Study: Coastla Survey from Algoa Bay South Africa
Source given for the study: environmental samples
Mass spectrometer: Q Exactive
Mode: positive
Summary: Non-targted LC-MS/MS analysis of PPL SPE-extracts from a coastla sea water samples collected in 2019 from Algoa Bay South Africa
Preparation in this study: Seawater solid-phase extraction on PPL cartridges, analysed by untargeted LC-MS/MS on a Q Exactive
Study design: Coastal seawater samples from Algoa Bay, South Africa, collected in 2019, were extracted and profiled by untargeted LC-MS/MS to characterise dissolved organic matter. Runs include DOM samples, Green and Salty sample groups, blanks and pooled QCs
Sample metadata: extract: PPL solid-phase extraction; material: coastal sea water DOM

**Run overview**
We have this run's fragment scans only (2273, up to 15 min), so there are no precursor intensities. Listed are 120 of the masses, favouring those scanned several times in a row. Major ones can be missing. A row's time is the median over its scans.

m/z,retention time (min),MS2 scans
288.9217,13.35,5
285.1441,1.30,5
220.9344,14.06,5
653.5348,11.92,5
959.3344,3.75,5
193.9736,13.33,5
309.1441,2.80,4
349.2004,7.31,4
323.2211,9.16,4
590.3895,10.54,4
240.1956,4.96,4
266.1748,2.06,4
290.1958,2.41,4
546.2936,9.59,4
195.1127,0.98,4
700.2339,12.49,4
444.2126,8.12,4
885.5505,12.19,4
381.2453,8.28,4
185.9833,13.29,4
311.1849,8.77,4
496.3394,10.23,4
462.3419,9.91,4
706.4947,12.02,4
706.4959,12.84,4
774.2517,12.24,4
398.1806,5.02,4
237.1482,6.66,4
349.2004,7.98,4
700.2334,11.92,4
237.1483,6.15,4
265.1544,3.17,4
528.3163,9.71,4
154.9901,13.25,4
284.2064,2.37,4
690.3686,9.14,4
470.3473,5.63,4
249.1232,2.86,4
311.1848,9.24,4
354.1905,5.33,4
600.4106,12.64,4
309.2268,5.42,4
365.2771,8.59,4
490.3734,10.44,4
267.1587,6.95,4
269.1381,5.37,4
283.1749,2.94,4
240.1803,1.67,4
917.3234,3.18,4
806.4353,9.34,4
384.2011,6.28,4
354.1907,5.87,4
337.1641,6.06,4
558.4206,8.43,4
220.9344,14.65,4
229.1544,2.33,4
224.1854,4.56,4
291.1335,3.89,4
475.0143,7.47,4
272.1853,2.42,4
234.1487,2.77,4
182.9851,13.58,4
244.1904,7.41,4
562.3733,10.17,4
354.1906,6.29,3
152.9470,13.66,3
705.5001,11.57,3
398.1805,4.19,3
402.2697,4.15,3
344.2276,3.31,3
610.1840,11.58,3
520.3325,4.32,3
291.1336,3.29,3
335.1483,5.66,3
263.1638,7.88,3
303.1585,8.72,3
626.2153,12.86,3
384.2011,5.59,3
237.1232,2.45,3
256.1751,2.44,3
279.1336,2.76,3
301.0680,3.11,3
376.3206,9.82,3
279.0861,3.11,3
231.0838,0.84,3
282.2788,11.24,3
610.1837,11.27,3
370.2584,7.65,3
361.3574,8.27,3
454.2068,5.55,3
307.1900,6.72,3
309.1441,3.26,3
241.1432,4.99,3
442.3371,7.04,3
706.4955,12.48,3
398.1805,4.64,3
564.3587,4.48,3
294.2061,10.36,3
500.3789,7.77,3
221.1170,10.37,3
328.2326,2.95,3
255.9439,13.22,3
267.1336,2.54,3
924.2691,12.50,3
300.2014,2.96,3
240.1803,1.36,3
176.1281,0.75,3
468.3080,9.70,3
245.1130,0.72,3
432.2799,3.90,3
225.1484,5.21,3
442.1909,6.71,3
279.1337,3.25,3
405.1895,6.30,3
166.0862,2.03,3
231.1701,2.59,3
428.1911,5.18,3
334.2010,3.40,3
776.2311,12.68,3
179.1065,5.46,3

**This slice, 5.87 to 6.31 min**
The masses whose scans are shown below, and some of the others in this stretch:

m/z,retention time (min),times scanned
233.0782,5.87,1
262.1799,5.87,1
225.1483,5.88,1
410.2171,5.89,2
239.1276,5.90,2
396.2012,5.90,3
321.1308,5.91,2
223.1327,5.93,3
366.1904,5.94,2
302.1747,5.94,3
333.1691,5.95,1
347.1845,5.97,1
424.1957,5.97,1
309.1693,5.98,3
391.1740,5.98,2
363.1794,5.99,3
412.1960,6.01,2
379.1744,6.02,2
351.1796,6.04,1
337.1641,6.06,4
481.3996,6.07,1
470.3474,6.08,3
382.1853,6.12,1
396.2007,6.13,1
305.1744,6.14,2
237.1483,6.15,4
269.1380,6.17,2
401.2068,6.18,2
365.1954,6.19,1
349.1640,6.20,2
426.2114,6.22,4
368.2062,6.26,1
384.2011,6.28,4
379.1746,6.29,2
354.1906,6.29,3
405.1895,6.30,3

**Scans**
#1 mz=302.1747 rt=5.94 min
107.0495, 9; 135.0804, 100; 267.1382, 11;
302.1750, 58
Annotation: The ion is C18H24NO3+. Confidence 1.00. Likely class: Benzene and substituted derivatives.

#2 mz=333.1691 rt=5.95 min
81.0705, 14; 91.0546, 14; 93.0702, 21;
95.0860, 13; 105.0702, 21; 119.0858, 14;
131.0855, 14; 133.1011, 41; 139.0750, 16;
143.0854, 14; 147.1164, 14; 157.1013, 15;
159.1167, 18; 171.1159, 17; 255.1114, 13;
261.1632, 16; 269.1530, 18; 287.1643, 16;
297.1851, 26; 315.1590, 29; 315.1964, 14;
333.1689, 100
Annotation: The ion is C19H25O5+. Confidence 1.00.

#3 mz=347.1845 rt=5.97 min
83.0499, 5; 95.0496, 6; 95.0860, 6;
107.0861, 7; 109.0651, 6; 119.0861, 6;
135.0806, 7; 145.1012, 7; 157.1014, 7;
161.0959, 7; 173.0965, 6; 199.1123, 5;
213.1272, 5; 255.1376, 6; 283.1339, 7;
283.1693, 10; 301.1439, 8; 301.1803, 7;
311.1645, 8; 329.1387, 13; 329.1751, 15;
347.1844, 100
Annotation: The ion is C20H27O5+. Confidence 1.00.

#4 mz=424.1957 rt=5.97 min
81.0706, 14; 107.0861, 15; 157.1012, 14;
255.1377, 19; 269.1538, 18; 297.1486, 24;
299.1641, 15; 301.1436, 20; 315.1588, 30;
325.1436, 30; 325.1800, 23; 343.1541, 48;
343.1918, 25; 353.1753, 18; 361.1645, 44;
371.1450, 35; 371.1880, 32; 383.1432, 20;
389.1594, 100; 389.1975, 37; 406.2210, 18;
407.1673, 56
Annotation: C21H30NO8+; most likely C21H26O8 as [M+NH4]+. No structure assigned. Confidence 0.91.

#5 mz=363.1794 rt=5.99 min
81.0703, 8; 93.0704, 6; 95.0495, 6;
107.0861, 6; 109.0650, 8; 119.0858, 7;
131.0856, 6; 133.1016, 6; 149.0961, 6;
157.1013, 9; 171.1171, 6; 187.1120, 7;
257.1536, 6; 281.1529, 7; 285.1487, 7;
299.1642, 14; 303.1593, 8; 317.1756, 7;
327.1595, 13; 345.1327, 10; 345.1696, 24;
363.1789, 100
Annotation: C20H27O6+; most likely C20H26O6 as [M+H]+. No structure assigned. Confidence 0.82.

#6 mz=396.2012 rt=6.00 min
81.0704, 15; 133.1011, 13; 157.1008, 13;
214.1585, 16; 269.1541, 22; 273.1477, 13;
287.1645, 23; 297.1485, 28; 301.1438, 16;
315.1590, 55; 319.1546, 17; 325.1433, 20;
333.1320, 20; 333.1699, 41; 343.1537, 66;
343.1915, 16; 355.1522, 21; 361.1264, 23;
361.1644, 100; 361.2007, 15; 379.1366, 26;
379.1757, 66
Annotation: C20H30NO7+; most likely C20H26O7 as [M+NH4]+. No structure assigned. Confidence 0.96.

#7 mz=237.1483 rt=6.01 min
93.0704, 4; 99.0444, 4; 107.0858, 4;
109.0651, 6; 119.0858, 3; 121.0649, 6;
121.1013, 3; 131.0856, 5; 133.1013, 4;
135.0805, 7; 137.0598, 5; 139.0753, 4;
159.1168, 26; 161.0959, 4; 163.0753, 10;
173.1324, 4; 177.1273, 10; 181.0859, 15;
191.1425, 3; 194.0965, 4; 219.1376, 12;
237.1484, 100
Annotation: C14H21O3+; most likely C14H20O3 as [M+H]+. No structure assigned. Confidence 0.90.

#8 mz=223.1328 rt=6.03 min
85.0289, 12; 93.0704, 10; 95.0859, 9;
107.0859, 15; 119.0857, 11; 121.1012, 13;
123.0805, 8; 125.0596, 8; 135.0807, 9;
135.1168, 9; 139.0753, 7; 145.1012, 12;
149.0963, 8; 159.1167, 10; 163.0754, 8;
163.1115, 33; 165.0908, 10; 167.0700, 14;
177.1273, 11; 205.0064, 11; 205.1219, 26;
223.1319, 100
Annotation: The ion is C13H19O3+. Confidence 1.00.

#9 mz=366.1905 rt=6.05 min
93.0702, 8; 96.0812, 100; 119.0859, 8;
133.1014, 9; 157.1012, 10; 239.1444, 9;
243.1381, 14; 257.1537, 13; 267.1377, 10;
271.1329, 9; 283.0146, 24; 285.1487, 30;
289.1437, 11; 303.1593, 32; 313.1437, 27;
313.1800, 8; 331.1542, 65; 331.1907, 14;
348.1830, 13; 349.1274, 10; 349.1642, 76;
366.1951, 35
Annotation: The ion is C19H28NO6+. Confidence 1.00.

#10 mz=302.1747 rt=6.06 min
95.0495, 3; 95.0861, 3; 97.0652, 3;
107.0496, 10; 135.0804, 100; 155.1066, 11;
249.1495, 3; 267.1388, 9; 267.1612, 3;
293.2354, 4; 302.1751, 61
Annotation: C18H24NO3+; most likely C18H20O3 as [M+NH4]+. No structure assigned. Confidence 0.86. Likely class: Benzene and substituted derivatives.

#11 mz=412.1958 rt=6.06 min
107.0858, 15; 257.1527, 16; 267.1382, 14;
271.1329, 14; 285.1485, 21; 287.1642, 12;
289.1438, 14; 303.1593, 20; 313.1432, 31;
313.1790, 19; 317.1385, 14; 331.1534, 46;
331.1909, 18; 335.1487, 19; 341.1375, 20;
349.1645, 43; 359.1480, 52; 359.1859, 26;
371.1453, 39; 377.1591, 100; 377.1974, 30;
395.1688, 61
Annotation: Precursor loses H2O + NH3 to 377.1591. C20H30NO8+; most likely C20H26O8 as [M+NH4]+. No structure assigned.

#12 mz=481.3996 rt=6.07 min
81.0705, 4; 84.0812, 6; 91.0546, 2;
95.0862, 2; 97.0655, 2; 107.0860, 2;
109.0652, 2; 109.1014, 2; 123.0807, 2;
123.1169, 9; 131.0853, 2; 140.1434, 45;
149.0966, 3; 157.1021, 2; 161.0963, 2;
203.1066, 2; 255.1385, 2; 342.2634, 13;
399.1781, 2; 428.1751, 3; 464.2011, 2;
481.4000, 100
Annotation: Likely Bis(2,2,6,6-tetramethyl-4-piperidyl)sebacate, CC1(C)CC(OC(=O)CCCCCCCCC(=O)OC2CC(C)(C)NC(C)(C)C2)CC(C)(C)N1 (C28H52N2O4, [M+H]+). Confidence 0.76. Likely class: Fatty Acyls.
Possible structures for C28H52N2O4 [M+H]+ (probability): Bis(2,2,6,6-tetramethyl-4-piperidyl)sebacate, CC1(C)CC(OC(=O)CCCCCCCCC(=O)OC2CC(C)(C)NC(C)(C)C2)CC(C)(C)N1, p=76%; something else, p=24%

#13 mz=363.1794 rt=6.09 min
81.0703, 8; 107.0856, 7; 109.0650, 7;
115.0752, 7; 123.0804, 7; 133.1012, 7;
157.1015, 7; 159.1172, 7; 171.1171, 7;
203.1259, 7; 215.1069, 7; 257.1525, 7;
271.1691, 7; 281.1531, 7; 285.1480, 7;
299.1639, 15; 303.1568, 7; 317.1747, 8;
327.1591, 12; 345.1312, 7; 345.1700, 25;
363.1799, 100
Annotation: The ion is C20H27O6+. Confidence 1.00.

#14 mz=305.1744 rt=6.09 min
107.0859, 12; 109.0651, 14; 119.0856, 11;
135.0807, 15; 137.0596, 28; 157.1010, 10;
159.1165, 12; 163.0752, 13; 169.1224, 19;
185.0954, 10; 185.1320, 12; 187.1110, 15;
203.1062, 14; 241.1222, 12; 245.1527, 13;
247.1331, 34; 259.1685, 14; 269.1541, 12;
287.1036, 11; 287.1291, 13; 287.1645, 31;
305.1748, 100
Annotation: The ion is C18H25O4+. Confidence 0.98.

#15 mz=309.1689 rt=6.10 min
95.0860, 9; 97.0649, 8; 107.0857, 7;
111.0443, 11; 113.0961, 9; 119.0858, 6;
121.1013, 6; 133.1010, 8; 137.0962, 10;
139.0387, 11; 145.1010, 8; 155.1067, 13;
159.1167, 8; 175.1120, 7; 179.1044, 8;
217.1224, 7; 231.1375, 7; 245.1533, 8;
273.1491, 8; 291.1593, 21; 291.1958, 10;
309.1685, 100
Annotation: The ion is C17H25O5+. Confidence 0.99.

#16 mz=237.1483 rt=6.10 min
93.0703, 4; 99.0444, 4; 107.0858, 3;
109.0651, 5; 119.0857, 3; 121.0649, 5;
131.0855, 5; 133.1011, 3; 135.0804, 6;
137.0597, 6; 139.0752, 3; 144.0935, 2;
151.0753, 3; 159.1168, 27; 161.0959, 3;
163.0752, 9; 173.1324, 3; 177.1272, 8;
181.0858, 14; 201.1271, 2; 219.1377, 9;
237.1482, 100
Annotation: C14H21O3+; most likely C14H20O3 as [M+H]+. No structure assigned. Confidence 0.90.

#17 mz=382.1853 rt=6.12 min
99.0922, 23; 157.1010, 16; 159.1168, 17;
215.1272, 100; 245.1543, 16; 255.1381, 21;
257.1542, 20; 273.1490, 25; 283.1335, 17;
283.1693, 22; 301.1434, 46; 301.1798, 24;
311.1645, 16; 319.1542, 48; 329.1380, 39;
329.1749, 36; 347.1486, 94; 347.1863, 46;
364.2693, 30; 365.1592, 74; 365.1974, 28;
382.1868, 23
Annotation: C19H28NO7+; most likely C19H24O7 as [M+NH4]+. No structure assigned. Confidence 0.98.

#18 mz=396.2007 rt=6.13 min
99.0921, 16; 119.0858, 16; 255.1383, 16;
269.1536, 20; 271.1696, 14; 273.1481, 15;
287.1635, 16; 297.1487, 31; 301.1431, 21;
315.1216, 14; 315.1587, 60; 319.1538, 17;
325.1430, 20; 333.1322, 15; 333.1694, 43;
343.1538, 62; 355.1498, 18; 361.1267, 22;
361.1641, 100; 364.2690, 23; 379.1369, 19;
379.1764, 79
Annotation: Precursor loses NH3 to 379.1764, H2O + NH3 to 361.1641. C20H30NO7+; most likely C20H26O7 as [M+NH4]+. No structure assigned. Confidence 0.96.

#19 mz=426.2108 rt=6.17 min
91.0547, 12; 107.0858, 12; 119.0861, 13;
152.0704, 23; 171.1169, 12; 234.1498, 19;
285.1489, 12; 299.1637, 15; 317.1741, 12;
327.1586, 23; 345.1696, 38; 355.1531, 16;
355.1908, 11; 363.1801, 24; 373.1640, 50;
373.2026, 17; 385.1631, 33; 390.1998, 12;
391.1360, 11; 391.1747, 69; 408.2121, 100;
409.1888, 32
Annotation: Precursor loses H2O + NH3 to 391.1747. The ion is C21H32NO8+.

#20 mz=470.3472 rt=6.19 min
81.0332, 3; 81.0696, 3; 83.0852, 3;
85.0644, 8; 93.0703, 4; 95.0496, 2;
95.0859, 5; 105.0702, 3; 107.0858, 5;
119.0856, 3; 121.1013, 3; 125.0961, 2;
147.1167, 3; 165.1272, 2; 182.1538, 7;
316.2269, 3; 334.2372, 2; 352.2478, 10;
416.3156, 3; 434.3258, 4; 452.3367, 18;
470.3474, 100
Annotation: Precursor loses 3 H2O to 416.3156. Tentatively CCCCC(O)C(O)C=CC=C(CCCCC1NC(C)CCCC1CC(=O)O)CC(O)CO or a related isomer (C26H47NO6, [M+H]+). Confidence 0.51.
Possible structures for C26H47NO6 [M+H]+ (probability): CCCCC(O)C(O)C=CC=C(CCCCC1NC(C)CCCC1CC(=O)O)CC(O)CO, p=34%; something else, p=66%

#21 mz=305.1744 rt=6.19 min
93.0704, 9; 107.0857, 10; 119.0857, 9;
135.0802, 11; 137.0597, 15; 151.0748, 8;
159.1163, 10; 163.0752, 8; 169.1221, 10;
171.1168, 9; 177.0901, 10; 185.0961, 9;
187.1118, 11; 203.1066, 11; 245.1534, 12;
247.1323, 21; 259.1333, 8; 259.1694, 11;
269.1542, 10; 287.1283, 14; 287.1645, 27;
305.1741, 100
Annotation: The ion is C18H25O4+. Confidence 1.00.

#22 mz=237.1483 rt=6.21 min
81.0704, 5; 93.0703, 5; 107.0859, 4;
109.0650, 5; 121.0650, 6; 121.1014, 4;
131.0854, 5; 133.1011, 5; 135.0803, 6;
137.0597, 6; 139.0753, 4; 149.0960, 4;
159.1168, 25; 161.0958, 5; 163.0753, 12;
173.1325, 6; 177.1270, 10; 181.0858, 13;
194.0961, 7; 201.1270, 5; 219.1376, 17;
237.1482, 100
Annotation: C14H21O3+; most likely C14H20O3 as [M+H]+. No structure assigned. Confidence 0.90.

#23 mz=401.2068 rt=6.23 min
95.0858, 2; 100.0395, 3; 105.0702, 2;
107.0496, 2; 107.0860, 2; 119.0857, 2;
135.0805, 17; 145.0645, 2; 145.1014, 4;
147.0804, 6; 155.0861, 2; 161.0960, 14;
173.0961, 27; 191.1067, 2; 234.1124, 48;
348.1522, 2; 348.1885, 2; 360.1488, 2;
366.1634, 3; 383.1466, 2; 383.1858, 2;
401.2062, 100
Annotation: C22H29N2O5+; most likely C22H28N2O5 as [M+H]+. No structure assigned. Confidence 0.85.
Possible structures for C22H28N2O5 [M+H]+ (probability): CC(Cc1ccc(OCC2CNC(=O)O2)cc1)NCC(O)COc1ccccc1 (in silico), p=20%; something else, p=80%

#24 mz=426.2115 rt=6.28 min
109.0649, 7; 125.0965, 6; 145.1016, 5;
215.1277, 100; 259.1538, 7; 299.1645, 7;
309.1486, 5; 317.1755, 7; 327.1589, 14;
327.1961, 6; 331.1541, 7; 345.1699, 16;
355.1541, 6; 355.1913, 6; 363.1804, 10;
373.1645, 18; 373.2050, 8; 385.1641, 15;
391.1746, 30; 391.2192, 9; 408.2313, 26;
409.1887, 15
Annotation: C21H32NO8+; most likely C21H28O8 as [M+NH4]+. No structure assigned. Confidence 0.99.

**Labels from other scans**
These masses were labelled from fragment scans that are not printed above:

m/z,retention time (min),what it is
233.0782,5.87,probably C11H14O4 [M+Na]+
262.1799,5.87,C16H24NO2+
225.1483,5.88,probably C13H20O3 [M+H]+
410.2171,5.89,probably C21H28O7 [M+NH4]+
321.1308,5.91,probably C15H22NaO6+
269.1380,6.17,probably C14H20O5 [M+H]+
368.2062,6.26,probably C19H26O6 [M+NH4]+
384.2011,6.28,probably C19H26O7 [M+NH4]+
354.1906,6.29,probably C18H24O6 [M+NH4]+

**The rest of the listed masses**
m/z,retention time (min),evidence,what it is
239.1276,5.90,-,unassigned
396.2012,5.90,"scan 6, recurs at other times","probably C20H26O7 [M+NH4]+ (perhaps background, or a peak's tail)"
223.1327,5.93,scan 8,C13H19O3+
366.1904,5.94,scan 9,C19H28NO6+
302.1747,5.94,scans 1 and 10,probably C18H20O3 [M+NH4]+
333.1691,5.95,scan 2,C19H25O5+
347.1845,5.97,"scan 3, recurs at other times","C20H27O5+ (perhaps background, or a peak's tail)"
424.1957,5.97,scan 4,probably C21H26O8 [M+NH4]+
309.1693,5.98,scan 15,C17H25O5+
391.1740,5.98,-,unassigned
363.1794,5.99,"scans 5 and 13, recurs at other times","probably C20H26O6 [M+H]+ (perhaps background, or a peak's tail)"
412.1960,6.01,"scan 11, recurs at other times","probably C20H26O8 [M+NH4]+ (perhaps background, or a peak's tail)"
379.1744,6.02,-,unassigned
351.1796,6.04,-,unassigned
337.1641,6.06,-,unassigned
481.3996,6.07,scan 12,"likely Bis(2,2,6,6-tetramethyl-4-piperidyl)sebacate, C28H52N2O4 [M+H]+, usually a lab contaminant"
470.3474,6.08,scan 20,"tentatively CCCCC(O)C(O)C=CC=C(CCCCC1NC(C)CCCC1CC(=O)O)CC(O)CO or an isomer, C26H47NO6 [M+H]+"
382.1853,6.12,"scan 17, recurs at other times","probably C19H24O7 [M+NH4]+ (perhaps background, or a peak's tail)"
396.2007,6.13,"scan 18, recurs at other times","probably C20H26O7 [M+NH4]+ (perhaps background, or a peak's tail)"
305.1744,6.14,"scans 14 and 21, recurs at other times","C18H25O4+ (perhaps background, or a peak's tail)"
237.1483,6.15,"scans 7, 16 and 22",probably C14H20O3 [M+H]+
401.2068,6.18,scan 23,probably C22H28N2O5 [M+H]+
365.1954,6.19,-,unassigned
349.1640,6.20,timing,probably [M+H-H2O]+ of the molecule that gives 384.2011 (C19H26O7)
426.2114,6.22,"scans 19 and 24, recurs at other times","probably C21H28O8 [M+NH4]+ (perhaps background, or a peak's tail)"
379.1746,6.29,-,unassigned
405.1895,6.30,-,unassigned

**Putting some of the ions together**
- At 6.28 min, 2 masses probably come from one molecule, C19H26O7: 384.2011 [M+NH4]+ and 349.1640 [M+H-H2O]+.